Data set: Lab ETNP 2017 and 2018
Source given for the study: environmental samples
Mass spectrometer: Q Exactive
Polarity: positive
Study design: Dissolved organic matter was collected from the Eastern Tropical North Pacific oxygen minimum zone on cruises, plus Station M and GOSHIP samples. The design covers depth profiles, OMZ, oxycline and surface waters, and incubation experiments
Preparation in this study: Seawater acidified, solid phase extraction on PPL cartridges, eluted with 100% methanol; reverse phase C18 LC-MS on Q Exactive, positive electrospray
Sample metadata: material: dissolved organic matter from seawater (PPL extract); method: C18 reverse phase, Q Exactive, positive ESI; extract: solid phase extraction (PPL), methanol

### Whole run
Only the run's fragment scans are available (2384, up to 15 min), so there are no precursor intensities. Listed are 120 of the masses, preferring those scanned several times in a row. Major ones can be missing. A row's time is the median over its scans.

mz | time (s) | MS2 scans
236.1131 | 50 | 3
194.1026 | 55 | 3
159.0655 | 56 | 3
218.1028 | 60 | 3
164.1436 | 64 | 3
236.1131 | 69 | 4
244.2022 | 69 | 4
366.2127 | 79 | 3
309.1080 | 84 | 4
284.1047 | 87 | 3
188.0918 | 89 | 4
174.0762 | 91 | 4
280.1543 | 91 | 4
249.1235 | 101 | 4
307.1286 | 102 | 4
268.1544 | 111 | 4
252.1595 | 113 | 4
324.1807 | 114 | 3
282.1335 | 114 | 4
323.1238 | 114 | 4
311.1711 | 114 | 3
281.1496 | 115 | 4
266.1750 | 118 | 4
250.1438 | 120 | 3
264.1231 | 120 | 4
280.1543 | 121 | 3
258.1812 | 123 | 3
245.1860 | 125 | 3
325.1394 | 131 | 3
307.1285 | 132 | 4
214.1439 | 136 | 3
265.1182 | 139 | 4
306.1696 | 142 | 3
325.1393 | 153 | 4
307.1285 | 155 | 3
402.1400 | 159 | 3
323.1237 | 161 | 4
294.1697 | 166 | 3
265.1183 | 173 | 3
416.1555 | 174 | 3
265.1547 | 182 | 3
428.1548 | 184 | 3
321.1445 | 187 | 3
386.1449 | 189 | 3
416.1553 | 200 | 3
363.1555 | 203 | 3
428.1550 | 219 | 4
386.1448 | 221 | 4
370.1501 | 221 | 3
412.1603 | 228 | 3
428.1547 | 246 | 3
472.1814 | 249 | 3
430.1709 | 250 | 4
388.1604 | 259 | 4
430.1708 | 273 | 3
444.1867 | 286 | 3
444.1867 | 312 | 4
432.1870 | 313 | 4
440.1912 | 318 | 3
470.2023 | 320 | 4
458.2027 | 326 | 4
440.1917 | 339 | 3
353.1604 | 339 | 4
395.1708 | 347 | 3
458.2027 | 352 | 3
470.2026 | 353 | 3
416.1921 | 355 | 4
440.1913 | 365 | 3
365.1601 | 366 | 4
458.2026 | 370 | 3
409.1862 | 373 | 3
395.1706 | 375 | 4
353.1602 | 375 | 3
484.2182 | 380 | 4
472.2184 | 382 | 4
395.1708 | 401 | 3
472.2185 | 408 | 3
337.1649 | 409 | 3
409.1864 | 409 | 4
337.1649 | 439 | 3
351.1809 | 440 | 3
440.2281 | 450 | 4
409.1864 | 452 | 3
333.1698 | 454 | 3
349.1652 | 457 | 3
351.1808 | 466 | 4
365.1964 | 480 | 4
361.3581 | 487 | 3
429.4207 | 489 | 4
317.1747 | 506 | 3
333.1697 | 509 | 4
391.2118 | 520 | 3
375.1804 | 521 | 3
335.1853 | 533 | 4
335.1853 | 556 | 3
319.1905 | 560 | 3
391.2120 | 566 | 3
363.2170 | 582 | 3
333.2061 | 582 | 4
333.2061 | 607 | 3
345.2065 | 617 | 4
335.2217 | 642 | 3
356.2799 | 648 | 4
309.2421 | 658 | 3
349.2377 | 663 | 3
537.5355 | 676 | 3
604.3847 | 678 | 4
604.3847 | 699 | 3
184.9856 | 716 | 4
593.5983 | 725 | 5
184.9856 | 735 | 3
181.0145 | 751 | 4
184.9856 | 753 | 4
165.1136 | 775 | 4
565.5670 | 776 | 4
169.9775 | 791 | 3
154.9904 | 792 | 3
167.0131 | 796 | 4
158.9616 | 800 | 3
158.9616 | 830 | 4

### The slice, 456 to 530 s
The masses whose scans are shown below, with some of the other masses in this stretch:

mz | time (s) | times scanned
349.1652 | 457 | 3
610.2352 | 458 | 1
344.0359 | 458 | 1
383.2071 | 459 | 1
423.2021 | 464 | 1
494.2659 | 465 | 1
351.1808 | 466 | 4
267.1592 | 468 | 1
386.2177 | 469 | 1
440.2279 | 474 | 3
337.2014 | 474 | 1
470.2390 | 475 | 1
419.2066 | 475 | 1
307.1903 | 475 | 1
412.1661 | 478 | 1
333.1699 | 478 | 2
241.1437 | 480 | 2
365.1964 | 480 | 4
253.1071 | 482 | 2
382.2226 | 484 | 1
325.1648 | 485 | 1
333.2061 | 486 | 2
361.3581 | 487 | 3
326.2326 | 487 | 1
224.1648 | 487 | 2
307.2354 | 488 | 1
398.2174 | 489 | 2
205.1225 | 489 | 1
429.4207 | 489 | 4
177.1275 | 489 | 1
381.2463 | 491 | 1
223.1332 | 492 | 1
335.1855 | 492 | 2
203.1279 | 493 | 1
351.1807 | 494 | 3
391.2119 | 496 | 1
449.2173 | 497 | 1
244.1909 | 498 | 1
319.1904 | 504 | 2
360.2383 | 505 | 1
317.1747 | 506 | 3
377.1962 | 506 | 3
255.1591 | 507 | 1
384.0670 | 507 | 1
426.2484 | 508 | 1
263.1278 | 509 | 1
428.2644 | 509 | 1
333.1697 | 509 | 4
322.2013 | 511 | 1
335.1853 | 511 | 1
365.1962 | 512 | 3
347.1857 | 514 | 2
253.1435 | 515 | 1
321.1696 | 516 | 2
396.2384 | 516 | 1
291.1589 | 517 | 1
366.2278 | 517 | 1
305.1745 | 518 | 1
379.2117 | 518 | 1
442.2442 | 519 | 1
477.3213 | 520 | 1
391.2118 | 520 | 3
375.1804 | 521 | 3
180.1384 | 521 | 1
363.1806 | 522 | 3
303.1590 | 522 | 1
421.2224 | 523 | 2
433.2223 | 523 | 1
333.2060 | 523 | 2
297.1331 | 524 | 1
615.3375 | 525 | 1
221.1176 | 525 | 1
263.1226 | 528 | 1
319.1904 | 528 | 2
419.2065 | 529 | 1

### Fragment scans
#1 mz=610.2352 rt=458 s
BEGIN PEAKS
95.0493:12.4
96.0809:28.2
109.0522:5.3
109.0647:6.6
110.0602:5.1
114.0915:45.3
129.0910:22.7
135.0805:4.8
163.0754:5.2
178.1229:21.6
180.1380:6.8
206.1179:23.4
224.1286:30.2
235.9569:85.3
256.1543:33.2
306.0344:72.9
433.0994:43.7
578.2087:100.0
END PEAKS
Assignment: Losses from the precursor: CH4O to 578.2087. By mass alone: 129.0910 C7H13O2+, 114.0915 C6H12NO+, 110.0602 C6H8NO+, 109.0647 C7H9O+, 96.0809 C6H10N+, 95.0493 C6H7O+.

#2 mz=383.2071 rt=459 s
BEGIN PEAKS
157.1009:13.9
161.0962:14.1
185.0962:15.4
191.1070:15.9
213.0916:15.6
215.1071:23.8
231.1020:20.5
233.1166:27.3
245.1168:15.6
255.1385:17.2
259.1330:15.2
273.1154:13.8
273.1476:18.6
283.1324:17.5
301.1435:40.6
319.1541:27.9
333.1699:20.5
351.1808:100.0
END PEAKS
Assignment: Ion formula probably C20H31O7+. Confidence 0.57. Likely class: Prenol lipids.
Assigned peaks: 351.1808: C19H27O6+ (CH4O lost); 333.1699: C19H25O5+; 319.1541: C18H23O5+; 301.1435: C18H21O4+; 283.1324: C18H19O3+; 273.1476: C17H21O3+; 255.1385: C17H19O2+; 233.1166: C14H17O3+; 191.1070: C12H15O2+; 185.0962: C13H13O+; 161.0962: C11H13O+; 157.1009: C12H13+
Possible structures for C20H30O7 [M+H]+ (probability): T2 Triol, CC1=CC2OC3C(O)C(O)C(C)(C2(CO)CC1OC(=O)CC(C)C)C31CO1 0.38; other 0.62

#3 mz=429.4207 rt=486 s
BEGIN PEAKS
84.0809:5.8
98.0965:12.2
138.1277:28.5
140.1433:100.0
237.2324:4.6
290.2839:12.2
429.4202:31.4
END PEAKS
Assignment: Likely formula C29H52N2 ([M+H]+, ion C29H53N2+). Confidence 0.96.
Assigned peaks: 429.4202: C29H53N2+ (precursor); 290.2839: C20H36N+; 237.2324: C15H29N2+; 140.1433: C9H18N+; 138.1277: C9H16N+; 98.0965: C6H12N+; 84.0809: C5H10N+
Possible structures for C29H52N2 [M+H]+ (probability): CC(C)=CCNCCCCN(CC=C(C)C)CC1C(C)=CCC2C(C)(C)CCCC12C 0.43; other 0.57

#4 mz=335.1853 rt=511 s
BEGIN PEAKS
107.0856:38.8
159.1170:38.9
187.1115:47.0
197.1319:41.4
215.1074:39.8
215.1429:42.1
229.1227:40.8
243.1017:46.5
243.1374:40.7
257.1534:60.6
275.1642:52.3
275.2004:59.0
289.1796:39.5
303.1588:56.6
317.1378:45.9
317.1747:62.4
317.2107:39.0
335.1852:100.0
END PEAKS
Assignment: Composition C19H27O5+; not identified further. Confidence 1.00.
Assigned peaks: 335.1852: C19H27O5+ (precursor); 317.1747: C19H25O4+ (H2O lost); 303.1588: C18H23O4+ (CH4O lost); 289.1796: C18H25O3+ (CH2O2 lost); 275.1642: C17H23O3+ (C2H4O2 lost); 257.1534: C17H21O2+ (C2H6O3 lost); 243.1374: C16H19O2+ (C3H8O3 lost); 229.1227: C15H17O2+; 215.1429: C15H19O+; 215.1074: C14H15O2+; 197.1319: C15H17+; 187.1115: C13H15O+; 159.1170: C12H15+; 107.0856: C8H11+

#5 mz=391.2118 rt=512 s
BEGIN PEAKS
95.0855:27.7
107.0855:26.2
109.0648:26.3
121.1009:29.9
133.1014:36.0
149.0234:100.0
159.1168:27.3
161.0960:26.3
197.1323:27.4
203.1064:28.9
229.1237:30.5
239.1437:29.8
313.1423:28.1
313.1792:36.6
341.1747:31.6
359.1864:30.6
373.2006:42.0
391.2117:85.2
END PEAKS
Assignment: Composition C22H31O6+; not identified further. Confidence 1.00.
Assigned peaks: 391.2117: C22H31O6+ (precursor); 373.2006: C22H29O5+ (H2O lost); 359.1864: C21H27O5+ (CH4O lost); 341.1747: C21H25O4+; 313.1792: C20H25O3+ (C2H6O3 lost); 313.1423: C19H21O4+; 239.1437: C17H19O+; 203.1064: C13H15O2+; 197.1323: C15H17+; 161.0960: C11H13O+; 159.1168: C12H15+; 149.0234: C8H5O3+; 133.1014: C10H13+; 121.1009: C9H13+; 109.0648: C7H9O+; 107.0855: C8H11+; 95.0855: C7H11+

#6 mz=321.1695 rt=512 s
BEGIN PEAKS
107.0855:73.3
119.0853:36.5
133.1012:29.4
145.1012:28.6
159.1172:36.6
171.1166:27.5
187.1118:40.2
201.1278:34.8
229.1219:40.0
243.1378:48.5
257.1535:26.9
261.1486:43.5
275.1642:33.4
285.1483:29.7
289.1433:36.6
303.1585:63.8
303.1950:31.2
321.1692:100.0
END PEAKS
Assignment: Likely formula C18H24O5 ([M+H]+, ion C18H25O5+). Confidence 0.88.
Assigned peaks: 321.1692: C18H25O5+ (precursor); 303.1585: C18H23O4+ (H2O lost); 289.1433: C17H21O4+ (CH4O lost); 285.1483: C18H21O3+ (2 H2O lost); 275.1642: C17H23O3+ (CH2O2 lost); 261.1486: C16H21O3+ (C2H4O2 lost); 257.1535: C17H21O2+ (CH2O2 + H2O lost); 243.1378: C16H19O2+ (C2H6O3 lost); 229.1219: C15H17O2+ (C3H8O3 lost); 201.1278: C14H17O+; 187.1118: C13H15O+; 171.1166: C13H15+; 159.1172: C12H15+; 145.1012: C11H13+; 133.1012: C10H13+; 119.0853: C9H11+; 107.0855: C8H11+

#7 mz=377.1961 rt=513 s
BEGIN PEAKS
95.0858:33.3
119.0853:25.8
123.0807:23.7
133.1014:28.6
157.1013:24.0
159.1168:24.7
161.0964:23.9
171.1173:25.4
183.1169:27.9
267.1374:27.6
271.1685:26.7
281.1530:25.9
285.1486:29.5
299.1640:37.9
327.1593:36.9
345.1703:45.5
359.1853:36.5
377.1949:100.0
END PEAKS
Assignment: Composition C21H29O6+; not identified further. Confidence 1.00.
Assigned peaks: 377.1949: C21H29O6+ (precursor); 359.1853: C21H27O5+ (H2O lost); 345.1703: C20H25O5+ (CH4O lost); 327.1593: C20H23O4+; 299.1640: C19H23O3+ (C2H6O3 lost); 285.1486: C18H21O3+ (C3H8O3 lost); 281.1530: C19H21O2+; 271.1685: C18H23O2+; 267.1374: C18H19O2+; 183.1169: C14H15+; 171.1173: C13H15+; 161.0964: C11H13O+; 159.1168: C12H15+; 157.1013: C12H13+; 133.1014: C10H13+; 123.0807: C8H11O+; 119.0853: C9H11+; 95.0858: C7H11+

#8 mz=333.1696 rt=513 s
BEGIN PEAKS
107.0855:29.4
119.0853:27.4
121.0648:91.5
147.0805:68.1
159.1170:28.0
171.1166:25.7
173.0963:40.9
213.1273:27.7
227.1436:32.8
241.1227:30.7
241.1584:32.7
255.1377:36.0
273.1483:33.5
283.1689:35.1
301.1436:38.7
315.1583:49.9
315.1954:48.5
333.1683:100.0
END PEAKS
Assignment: Composition C19H25O5+; not identified further. Confidence 1.00.
Assigned peaks: 333.1683: C19H25O5+ (precursor); 315.1583: C19H23O4+ (H2O lost); 301.1436: C18H21O4+ (CH4O lost); 273.1483: C17H21O3+ (C2H4O2 lost); 255.1377: C17H19O2+ (C2H6O3 lost); 241.1584: C17H21O+ (C2H4O4 lost); 241.1227: C16H17O2+ (C3H8O3 lost); 227.1436: C16H19O+; 213.1273: C15H17O+; 173.0963: C12H13O+; 171.1166: C13H15+; 159.1170: C12H15+; 147.0805: C10H11O+; 121.0648: C8H9O+; 119.0853: C9H11+; 107.0855: C8H11+

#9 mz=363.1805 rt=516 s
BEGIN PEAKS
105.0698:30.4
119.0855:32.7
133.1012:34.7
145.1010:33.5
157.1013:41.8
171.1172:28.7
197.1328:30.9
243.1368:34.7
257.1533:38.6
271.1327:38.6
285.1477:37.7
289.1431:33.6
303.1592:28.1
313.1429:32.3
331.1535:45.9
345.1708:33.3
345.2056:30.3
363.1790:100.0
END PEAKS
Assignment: Likely formula C20H26O6 ([M+H]+, ion C20H27O6+). Confidence 0.86.
Assigned peaks: 363.1790: C20H27O6+ (precursor); 345.1708: C20H25O5+ (H2O lost); 331.1535: C19H23O5+ (CH4O lost); 313.1429: C19H21O4+; 303.1592: C18H23O4+ (C2H4O2 lost); 289.1431: C17H21O4+ (C3H6O2 lost); 285.1477: C18H21O3+ (C2H6O3 lost); 271.1327: C17H19O3+ (C3H8O3 lost); 257.1533: C17H21O2+; 197.1328: C15H17+; 171.1172: C13H15+; 157.1013: C12H13+; 145.1010: C11H13+; 133.1012: C10H13+; 119.0855: C9H11+; 105.0698: C8H9+

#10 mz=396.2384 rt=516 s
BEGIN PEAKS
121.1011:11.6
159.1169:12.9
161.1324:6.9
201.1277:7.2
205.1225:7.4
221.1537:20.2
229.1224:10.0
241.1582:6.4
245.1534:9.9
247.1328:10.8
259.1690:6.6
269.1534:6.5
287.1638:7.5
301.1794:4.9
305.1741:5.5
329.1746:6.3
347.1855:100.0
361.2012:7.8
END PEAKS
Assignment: Likely formula C21H30O6 ([M+NH4]+, ion C21H34NO6+). Confidence 0.99.
Assigned peaks: 361.2012: C21H29O5+ (H2O + NH3 lost); 347.1855: C20H27O5+; 329.1746: C20H25O4+; 305.1741: C18H25O4+ (C3H9NO2 lost); 301.1794: C19H25O3+; 287.1638: C18H23O3+; 269.1534: C18H21O2+; 259.1690: C17H23O2+; 247.1328: C15H19O3+; 245.1534: C16H21O2+; 221.1537: C14H21O2+; 205.1225: C13H17O2+; 201.1277: C14H17O+; 161.1324: C12H17+; 159.1169: C12H15+; 121.1011: C9H13+

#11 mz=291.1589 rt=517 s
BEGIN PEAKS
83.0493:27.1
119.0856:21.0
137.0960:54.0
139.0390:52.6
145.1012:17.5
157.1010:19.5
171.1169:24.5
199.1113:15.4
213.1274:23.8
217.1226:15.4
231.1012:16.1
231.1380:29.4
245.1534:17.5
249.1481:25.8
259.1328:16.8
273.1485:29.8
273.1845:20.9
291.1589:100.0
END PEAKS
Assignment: Composition C17H23O4+; not identified further. Confidence 1.00.
Assigned peaks: 291.1589: C17H23O4+ (precursor); 273.1485: C17H21O3+ (H2O lost); 259.1328: C16H19O3+ (CH4O lost); 249.1481: C15H21O3+ (C2H2O lost); 245.1534: C16H21O2+ (CH2O2 lost); 231.1380: C15H19O2+ (C2H4O2 lost); 231.1012: C14H15O3+ (C3H8O lost); 217.1226: C14H17O2+ (C3H6O2 lost); 213.1274: C15H17O+ (C2H6O3 lost); 199.1113: C14H15O+ (C3H8O3 lost); 171.1169: C13H15+; 157.1010: C12H13+; 145.1012: C11H13+; 139.0390: C7H7O3+; 137.0960: C9H13O+; 119.0856: C9H11+; 83.0493: C5H7O+

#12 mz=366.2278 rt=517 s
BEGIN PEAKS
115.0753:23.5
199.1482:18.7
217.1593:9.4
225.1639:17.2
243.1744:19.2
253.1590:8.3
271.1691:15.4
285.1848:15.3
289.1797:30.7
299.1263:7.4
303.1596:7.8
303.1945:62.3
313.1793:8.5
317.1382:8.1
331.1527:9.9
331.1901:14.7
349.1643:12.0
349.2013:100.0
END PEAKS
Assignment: Likely formula C20H28O5 ([M+NH4]+, ion C20H32NO5+). Confidence 0.95.
Assigned peaks: 349.2013: C20H29O5+ (NH3 lost); 331.1901: C20H27O4+ (H2O + NH3 lost); 313.1793: C20H25O3+ (2 H2O + NH3 lost); 303.1945: C19H27O3+ (CH5NO2 lost); 303.1596: C18H23O4+; 289.1797: C18H25O3+ (C2H7NO2 lost); 285.1848: C19H25O2+; 271.1691: C18H23O2+; 253.1590: C18H21O+; 243.1744: C17H23O+; 225.1639: C17H21+; 217.1593: C15H21O+; 199.1482: C15H19+; 115.0753: C6H11O2+

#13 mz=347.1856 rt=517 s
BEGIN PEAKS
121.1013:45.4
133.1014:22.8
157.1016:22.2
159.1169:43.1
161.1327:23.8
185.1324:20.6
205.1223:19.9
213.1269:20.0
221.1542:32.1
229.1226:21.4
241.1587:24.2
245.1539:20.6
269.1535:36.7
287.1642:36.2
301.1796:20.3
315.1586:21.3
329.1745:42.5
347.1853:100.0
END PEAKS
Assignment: Composition C20H27O5+; not identified further. Confidence 1.00.
Assigned peaks: 347.1853: C20H27O5+ (precursor); 329.1745: C20H25O4+ (H2O lost); 315.1586: C19H23O4+ (CH4O lost); 301.1796: C19H25O3+ (CH2O2 lost); 287.1642: C18H23O3+ (C2H4O2 lost); 269.1535: C18H21O2+ (C2H6O3 lost); 245.1539: C16H21O2+; 241.1587: C17H21O+; 229.1226: C15H17O2+; 221.1542: C14H21O2+; 213.1269: C15H17O+; 205.1223: C13H17O2+; 185.1324: C14H17+; 161.1327: C12H17+; 159.1169: C12H15+; 157.1016: C12H13+; 133.1014: C10H13+; 121.1013: C9H13+

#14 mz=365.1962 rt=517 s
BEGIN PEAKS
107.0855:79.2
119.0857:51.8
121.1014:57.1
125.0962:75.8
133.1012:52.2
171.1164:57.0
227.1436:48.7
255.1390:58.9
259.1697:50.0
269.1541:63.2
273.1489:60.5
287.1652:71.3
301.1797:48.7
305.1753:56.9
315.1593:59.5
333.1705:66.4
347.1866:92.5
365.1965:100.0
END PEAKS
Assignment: Likely formula C20H28O6 ([M+H]+, ion C20H29O6+). Confidence 0.71.
Assigned peaks: 365.1965: C20H29O6+ (precursor); 347.1866: C20H27O5+ (H2O lost); 333.1705: C19H25O5+ (CH4O lost); 315.1593: C19H23O4+; 305.1753: C18H25O4+ (C2H4O2 lost); 301.1797: C19H25O3+ (CH2O2 + H2O lost); 287.1652: C18H23O3+ (C2H6O3 lost); 273.1489: C17H21O3+ (C3H8O3 lost); 269.1541: C18H21O2+; 259.1697: C17H23O2+; 255.1390: C17H19O2+; 227.1436: C16H19O+; 171.1164: C13H15+; 133.1012: C10H13+; 125.0962: C8H13O+; 121.1014: C9H13+; 119.0857: C9H11+; 107.0855: C8H11+

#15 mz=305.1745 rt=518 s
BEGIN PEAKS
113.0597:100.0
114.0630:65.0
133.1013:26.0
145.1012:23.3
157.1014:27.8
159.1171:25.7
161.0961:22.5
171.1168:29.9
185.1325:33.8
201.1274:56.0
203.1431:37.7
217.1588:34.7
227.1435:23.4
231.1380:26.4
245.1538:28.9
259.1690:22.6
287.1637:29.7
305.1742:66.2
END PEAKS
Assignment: Composition C18H25O4+; not identified further. Confidence 0.99.
Assigned peaks: 305.1742: C18H25O4+ (precursor); 287.1637: C18H23O3+ (H2O lost); 259.1690: C17H23O2+ (CH2O2 lost); 245.1538: C16H21O2+ (C2H4O2 lost); 231.1380: C15H19O2+ (C3H6O2 lost); 227.1435: C16H19O+ (C2H6O3 lost); 217.1588: C15H21O+ (C3H4O3 lost); 203.1431: C14H19O+; 201.1274: C14H17O+; 185.1325: C14H17+; 171.1168: C13H15+; 161.0961: C11H13O+; 159.1171: C12H15+; 157.1014: C12H13+; 145.1012: C11H13+; 133.1013: C10H13+; 113.0597: C6H9O2+

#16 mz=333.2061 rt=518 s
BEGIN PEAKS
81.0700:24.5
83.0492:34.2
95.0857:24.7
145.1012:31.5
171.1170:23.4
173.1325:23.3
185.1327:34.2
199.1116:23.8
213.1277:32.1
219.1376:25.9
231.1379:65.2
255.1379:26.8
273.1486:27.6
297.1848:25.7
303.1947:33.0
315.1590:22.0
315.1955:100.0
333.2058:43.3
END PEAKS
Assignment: Composition C20H29O4+; not identified further. Confidence 0.99.
Assigned peaks: 333.2058: C20H29O4+ (precursor); 315.1955: C20H27O3+ (H2O lost); 303.1947: C19H27O3+ (CH2O lost); 297.1848: C20H25O2+ (2 H2O lost); 273.1486: C17H21O3+ (C3H8O lost); 255.1379: C17H19O2+; 231.1379: C15H19O2+; 219.1376: C14H19O2+; 213.1277: C15H17O+; 199.1116: C14H15O+; 185.1327: C14H17+; 173.1325: C13H17+; 171.1170: C13H15+; 145.1012: C11H13+; 95.0857: C7H11+; 83.0492: C5H7O+; 81.0700: C6H9+

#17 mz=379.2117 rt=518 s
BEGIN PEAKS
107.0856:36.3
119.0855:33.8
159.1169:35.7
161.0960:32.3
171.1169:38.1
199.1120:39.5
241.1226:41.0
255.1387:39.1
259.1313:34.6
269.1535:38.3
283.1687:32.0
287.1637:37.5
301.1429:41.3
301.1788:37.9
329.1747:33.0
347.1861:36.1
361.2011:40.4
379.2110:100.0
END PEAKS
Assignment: Appears at about the same time as scan 10, and together they fit one molecule, C21H30O6, as [M+NH4]+ there and [M+H]+ here. The ion is then C21H31O6+.
Assigned peaks: 379.2110: C21H31O6+ (precursor); 361.2011: C21H29O5+ (H2O lost); 347.1861: C20H27O5+ (CH4O lost); 329.1747: C20H25O4+; 301.1788: C19H25O3+ (C2H6O3 lost); 301.1429: C18H21O4+; 287.1637: C18H23O3+ (C3H8O3 lost); 283.1687: C19H23O2+; 269.1535: C18H21O2+; 199.1120: C14H15O+; 171.1169: C13H15+; 161.0960: C11H13O+; 159.1169: C12H15+; 119.0855: C9H11+; 107.0856: C8H11+

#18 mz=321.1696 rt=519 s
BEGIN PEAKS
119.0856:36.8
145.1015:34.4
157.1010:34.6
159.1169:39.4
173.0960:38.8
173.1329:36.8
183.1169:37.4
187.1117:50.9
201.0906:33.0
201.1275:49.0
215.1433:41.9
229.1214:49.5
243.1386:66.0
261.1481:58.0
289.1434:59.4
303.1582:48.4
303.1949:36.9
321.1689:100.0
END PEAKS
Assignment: Likely formula C18H24O5 ([M+H]+, ion C18H25O5+). Confidence 0.86.
Assigned peaks: 321.1689: C18H25O5+ (precursor); 303.1582: C18H23O4+ (H2O lost); 289.1434: C17H21O4+ (CH4O lost); 261.1481: C16H21O3+ (C2H4O2 lost); 243.1386: C16H19O2+ (C2H6O3 lost); 215.1433: C15H19O+; 201.1275: C14H17O+; 201.0906: C13H13O2+; 187.1117: C13H15O+; 183.1169: C14H15+; 173.1329: C13H17+; 173.0960: C12H13O+; 159.1169: C12H15+; 157.1010: C12H13+; 145.1015: C11H13+; 119.0856: C9H11+

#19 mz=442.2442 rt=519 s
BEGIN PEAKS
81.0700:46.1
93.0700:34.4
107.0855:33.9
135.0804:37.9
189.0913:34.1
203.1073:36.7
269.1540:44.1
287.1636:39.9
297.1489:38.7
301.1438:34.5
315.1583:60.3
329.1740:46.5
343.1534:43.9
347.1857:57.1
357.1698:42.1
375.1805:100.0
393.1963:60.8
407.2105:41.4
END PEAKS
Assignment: Likely formula C22H32O8 ([M+NH4]+, ion C22H36NO8+). Confidence 0.95.
Assigned peaks: 375.1805: C21H27O6+; 357.1698: C21H25O5+; 347.1857: C20H27O5+; 343.1534: C20H23O5+; 329.1740: C20H25O4+; 315.1583: C19H23O4+; 297.1489: C19H21O3+; 203.1073: C13H15O2+; 189.0913: C12H13O2+; 135.0804: C9H11O+; 107.0855: C8H11+; 93.0700: C7H9+; 81.0700: C6H9+

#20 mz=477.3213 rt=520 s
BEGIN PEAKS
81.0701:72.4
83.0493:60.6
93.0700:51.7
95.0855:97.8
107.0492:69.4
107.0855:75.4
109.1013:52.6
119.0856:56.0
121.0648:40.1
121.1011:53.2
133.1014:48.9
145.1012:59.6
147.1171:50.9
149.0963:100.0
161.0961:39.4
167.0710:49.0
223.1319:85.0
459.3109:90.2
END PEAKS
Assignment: Composition C28H45O6+; not identified further. Confidence 1.00.
Assigned peaks: 459.3109: C28H43O5+ (H2O lost); 167.0710: C9H11O3+; 161.0961: C11H13O+; 149.0963: C10H13O+; 147.1171: C11H15+; 145.1012: C11H13+; 133.1014: C10H13+; 121.1011: C9H13+; 121.0648: C8H9O+; 119.0856: C9H11+; 109.1013: C8H13+; 107.0855: C8H11+; 107.0492: C7H7O+; 95.0855: C7H11+; 93.0700: C7H9+; 83.0493: C5H7O+; 81.0701: C6H9+

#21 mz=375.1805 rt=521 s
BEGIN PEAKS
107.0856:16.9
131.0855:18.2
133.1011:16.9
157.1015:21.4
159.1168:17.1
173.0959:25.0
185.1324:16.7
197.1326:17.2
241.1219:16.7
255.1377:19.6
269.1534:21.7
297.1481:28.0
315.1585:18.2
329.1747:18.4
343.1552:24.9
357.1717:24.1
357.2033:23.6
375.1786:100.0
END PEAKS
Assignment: Composition C21H27O6+; not identified further. Confidence 0.99.
Assigned peaks: 375.1786: C21H27O6+ (precursor); 343.1552: C20H23O5+ (CH4O lost); 329.1747: C20H25O4+ (CH2O2 lost); 315.1585: C19H23O4+ (C2H4O2 lost); 297.1481: C19H21O3+ (C2H6O3 lost); 269.1534: C18H21O2+; 255.1377: C17H19O2+; 241.1219: C16H17O2+; 197.1326: C15H17+; 185.1324: C14H17+; 173.0959: C12H13O+; 159.1168: C12H15+; 157.1015: C12H13+; 133.1011: C10H13+; 131.0855: C10H11+; 107.0856: C8H11+

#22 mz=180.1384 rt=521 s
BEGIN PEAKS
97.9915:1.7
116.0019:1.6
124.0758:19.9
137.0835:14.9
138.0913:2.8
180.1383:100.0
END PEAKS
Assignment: Composition C11H18NO+; not identified further. Confidence 1.00.
Assigned peaks: 180.1383: C11H18NO+ (precursor); 138.0913: C8H12NO+ (C3H6 lost); 137.0835: C8H11NO+•; 124.0758: C7H10NO+ (C4H8 lost)

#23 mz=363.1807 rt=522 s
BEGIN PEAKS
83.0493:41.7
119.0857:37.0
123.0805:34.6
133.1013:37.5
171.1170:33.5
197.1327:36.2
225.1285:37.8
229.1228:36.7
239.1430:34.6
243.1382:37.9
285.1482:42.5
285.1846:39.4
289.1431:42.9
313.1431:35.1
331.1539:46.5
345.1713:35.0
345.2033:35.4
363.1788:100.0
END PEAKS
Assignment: Likely formula C20H26O6 ([M+H]+, ion C20H27O6+). Confidence 0.85.
Assigned peaks: 363.1788: C20H27O6+ (precursor); 331.1539: C19H23O5+ (CH4O lost); 313.1431: C19H21O4+; 289.1431: C17H21O4+ (C3H6O2 lost); 285.1846: C19H25O2+ (CH2O4 lost); 285.1482: C18H21O3+ (C2H6O3 lost); 243.1382: C16H19O2+; 239.1430: C17H19O+; 229.1228: C15H17O2+; 225.1285: C16H17O+; 197.1327: C15H17+; 171.1170: C13H15+; 133.1013: C10H13+; 123.0805: C8H11O+; 119.0857: C9H11+; 83.0493: C5H7O+

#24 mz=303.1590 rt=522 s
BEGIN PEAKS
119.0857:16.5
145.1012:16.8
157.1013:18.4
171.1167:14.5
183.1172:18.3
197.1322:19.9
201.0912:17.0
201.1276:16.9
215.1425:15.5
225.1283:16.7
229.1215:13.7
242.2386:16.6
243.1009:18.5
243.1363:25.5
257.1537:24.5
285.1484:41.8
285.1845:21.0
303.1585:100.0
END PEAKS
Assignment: Composition C18H23O4+; not identified further. Confidence 1.00.
Assigned peaks: 303.1585: C18H23O4+ (precursor); 285.1484: C18H21O3+ (H2O lost); 257.1537: C17H21O2+ (CH2O2 lost); 243.1009: C15H15O3+ (C3H8O lost); 229.1215: C15H17O2+ (C3H6O2 lost); 225.1283: C16H17O+ (C2H6O3 lost); 215.1425: C15H19O+ (C3H4O3 lost); 201.1276: C14H17O+; 201.0912: C13H13O2+; 197.1322: C15H17+; 183.1172: C14H15+; 171.1167: C13H15+; 157.1013: C12H13+; 145.1012: C11H13+; 119.0857: C9H11+

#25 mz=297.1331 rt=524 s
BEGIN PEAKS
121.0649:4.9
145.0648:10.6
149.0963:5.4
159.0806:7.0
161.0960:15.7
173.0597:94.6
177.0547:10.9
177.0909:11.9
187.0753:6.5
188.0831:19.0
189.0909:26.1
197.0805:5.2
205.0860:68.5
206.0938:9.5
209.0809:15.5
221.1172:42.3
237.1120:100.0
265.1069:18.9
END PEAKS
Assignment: Likely formula C15H20O6 ([M+H]+, ion C15H21O6+). Confidence 0.90.
Assigned peaks: 265.1069: C14H17O5+ (CH4O lost); 237.1120: C13H17O4+ (C2H4O2 lost); 221.1172: C13H17O3+ (C2H4O3 lost); 209.0809: C11H13O4+ (C4H8O2 lost); 205.0860: C12H13O3+ (C3H8O3 lost); 197.0805: C10H13O4+; 189.0909: C12H13O2+; 188.0831: C12H12O2+•; 187.0753: C12H11O2+; 177.0909: C11H13O2+; 177.0547: C10H9O3+; 161.0960: C11H13O+; 159.0806: C11H11O+; 149.0963: C10H13O+; 145.0648: C10H9O+; 121.0649: C8H9O+

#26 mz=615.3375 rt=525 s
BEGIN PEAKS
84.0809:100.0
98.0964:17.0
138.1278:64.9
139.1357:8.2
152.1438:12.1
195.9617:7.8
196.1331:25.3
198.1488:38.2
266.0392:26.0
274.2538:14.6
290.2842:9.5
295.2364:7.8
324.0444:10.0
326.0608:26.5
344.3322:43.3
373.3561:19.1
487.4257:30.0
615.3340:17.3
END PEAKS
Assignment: By mass alone: 152.1438 C10H18N+, 138.1278 C9H16N+, 98.0964 C6H12N+, 84.0809 C5H10N+. Often a marker: 84.0809 (lysine or pipecolate immonium); isomers are possible.

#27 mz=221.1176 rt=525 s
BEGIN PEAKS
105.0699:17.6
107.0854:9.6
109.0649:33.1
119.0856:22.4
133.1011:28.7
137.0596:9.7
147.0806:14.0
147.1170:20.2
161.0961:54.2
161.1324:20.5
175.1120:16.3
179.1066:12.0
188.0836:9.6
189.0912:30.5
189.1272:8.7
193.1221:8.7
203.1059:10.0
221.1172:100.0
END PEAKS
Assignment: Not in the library, but it fragments like Methyl jasmonate (CCC=CCC1C(=O)CCC1CC(=O)OC) offset by -4.0313 = -H4. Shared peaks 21, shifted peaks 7. Likely C13H16O3, observed as [M+H]+. The scaffold is a hypothesis.
Assigned peaks: 221.1172: C13H17O3+ (precursor); 203.1059: C13H15O2+ (H2O lost); 193.1221: C12H17O2+ (CO lost); 189.0912: C12H13O2+ (CH4O lost); 175.1120: C12H15O+ (CH2O2 lost); 161.0961: C11H13O+ (C2H4O2 lost); 147.1170: C11H15+ (C2H2O3 lost); 147.0806: C10H11O+ (C3H6O2 lost); 137.0596: C8H9O2+ (C5H8O lost); 133.1011: C10H13+ (C3H4O3 lost); 119.0856: C9H11+; 109.0649: C7H9O+; 107.0854: C8H11+; 105.0699: C8H9+

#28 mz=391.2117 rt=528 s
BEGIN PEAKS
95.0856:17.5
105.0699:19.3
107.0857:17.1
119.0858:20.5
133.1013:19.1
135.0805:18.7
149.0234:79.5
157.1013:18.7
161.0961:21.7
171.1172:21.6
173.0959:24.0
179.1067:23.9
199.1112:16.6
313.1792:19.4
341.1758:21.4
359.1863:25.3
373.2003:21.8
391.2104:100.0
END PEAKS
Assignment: Composition C22H31O6+; not identified further. Confidence 1.00.
Assigned peaks: 391.2104: C22H31O6+ (precursor); 373.2003: C22H29O5+ (H2O lost); 359.1863: C21H27O5+ (CH4O lost); 341.1758: C21H25O4+; 313.1792: C20H25O3+ (C2H6O3 lost); 199.1112: C14H15O+; 179.1067: C11H15O2+; 173.0959: C12H13O+; 171.1172: C13H15+; 161.0961: C11H13O+; 157.1013: C12H13+; 149.0234: C8H5O3+; 135.0805: C9H11O+; 133.1013: C10H13+; 119.0858: C9H11+; 107.0857: C8H11+; 105.0699: C8H9+; 95.0856: C7H11+

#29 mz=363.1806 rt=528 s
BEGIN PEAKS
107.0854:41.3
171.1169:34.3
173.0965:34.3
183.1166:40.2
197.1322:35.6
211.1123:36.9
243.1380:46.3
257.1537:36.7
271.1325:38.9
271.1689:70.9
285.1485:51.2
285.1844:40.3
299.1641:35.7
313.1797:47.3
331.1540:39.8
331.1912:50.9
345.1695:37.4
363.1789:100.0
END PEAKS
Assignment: Likely formula C20H26O6 ([M+H]+, ion C20H27O6+). Confidence 0.85.
Assigned peaks: 363.1789: C20H27O6+ (precursor); 345.1695: C20H25O5+ (H2O lost); 331.1540: C19H23O5+ (CH4O lost); 299.1641: C19H23O3+ (CH2O2 + H2O lost); 285.1844: C19H25O2+ (CH2O4 lost); 285.1485: C18H21O3+ (C2H6O3 lost); 271.1689: C18H23O2+ (C2H4O4 lost); 271.1325: C17H19O3+ (C3H8O3 lost); 257.1537: C17H21O2+; 243.1380: C16H19O2+; 211.1123: C15H15O+; 197.1322: C15H17+; 183.1166: C14H15+; 173.0965: C12H13O+; 171.1169: C13H15+; 107.0854: C8H11+

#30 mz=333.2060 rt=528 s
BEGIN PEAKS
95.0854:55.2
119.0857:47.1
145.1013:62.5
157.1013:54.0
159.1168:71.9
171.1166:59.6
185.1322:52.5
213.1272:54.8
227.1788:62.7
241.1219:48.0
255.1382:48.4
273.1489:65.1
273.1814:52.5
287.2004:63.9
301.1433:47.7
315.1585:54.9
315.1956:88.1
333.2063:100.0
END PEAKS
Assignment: Composition C20H29O4+; not identified further. Confidence 1.00.
Assigned peaks: 333.2063: C20H29O4+ (precursor); 315.1956: C20H27O3+ (H2O lost); 287.2004: C19H27O2+ (CH2O2 lost); 273.1489: C17H21O3+ (C3H8O lost); 255.1382: C17H19O2+; 227.1788: C17H23+; 213.1272: C15H17O+; 185.1322: C14H17+; 171.1166: C13H15+; 159.1168: C12H15+; 157.1013: C12H13+; 145.1013: C11H13+; 119.0857: C9H11+; 95.0854: C7H11+

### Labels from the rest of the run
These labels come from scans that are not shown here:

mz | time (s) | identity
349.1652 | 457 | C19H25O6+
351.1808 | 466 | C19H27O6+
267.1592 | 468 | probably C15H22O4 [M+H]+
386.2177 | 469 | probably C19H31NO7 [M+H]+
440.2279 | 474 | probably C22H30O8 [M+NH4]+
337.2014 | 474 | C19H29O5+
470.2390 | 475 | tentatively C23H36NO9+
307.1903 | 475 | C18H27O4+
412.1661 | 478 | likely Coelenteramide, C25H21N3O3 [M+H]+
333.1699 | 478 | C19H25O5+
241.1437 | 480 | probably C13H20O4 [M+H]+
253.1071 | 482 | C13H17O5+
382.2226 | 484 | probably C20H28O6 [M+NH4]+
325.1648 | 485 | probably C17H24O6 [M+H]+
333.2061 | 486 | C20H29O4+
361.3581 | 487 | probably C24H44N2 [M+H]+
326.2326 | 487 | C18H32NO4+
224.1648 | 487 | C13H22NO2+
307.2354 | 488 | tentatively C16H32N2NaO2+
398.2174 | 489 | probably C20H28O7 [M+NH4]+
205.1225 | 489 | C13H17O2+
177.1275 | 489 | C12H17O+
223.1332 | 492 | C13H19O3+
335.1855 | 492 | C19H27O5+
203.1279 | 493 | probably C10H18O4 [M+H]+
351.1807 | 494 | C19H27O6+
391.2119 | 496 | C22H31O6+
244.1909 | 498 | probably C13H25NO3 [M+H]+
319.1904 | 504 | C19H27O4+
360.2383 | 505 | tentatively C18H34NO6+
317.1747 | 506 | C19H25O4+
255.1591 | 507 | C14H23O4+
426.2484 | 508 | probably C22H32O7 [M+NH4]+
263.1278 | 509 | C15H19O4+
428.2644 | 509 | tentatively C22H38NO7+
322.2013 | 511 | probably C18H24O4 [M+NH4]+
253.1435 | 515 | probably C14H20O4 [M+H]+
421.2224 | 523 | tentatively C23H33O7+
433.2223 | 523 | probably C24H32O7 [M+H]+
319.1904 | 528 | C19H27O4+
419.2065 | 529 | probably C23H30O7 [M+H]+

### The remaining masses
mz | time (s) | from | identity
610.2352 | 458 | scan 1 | unassigned
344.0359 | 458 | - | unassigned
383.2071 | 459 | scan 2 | tentatively C20H31O7+
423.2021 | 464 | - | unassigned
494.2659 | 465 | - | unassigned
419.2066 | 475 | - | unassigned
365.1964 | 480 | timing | probably [M+H]+ of the molecule that gives 382.2226 (C20H28O6)
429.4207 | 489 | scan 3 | probably C29H52N2 [M+H]+
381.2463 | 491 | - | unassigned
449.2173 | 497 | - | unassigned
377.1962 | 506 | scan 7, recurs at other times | C21H29O6+ (perhaps background, or a peak's tail)
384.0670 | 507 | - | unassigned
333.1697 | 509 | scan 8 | C19H25O5+
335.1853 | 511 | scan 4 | C19H27O5+
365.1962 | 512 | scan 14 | probably C20H28O6 [M+H]+
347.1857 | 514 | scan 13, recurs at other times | C20H27O5+ (perhaps background, or a peak's tail)
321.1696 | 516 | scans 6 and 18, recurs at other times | probably C18H24O5 [M+H]+ (perhaps background, or a peak's tail)
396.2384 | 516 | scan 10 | probably C21H30O6 [M+NH4]+
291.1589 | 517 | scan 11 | C17H23O4+
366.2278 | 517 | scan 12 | probably C20H28O5 [M+NH4]+
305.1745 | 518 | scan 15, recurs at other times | C18H25O4+ (perhaps background, or a peak's tail)
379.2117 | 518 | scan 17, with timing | probably [M+H]+ of the molecule that gives 396.2384 (C21H30O6)
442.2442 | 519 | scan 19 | probably C22H32O8 [M+NH4]+
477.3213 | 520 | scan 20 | C28H45O6+
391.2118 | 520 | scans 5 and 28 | C22H31O6+
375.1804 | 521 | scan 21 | C21H27O6+
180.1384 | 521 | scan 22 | C11H18NO+
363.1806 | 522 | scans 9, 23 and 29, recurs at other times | probably C20H26O6 [M+H]+ (perhaps background, or a peak's tail)
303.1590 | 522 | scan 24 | C18H23O4+
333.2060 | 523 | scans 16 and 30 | C20H29O4+
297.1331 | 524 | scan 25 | probably C15H20O6 [M+H]+
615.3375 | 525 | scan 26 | unassigned
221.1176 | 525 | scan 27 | probably C13H16O3 [M+H]+
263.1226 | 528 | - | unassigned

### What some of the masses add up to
- At 484 s, 2 masses probably come from one molecule, C20H28O6: 382.2226 [M+NH4]+ and 365.1964 [M+H]+.
- At 516 s, 2 masses probably come from one molecule, C21H30O6: 396.2384 [M+NH4]+ and 379.2117 [M+H]+.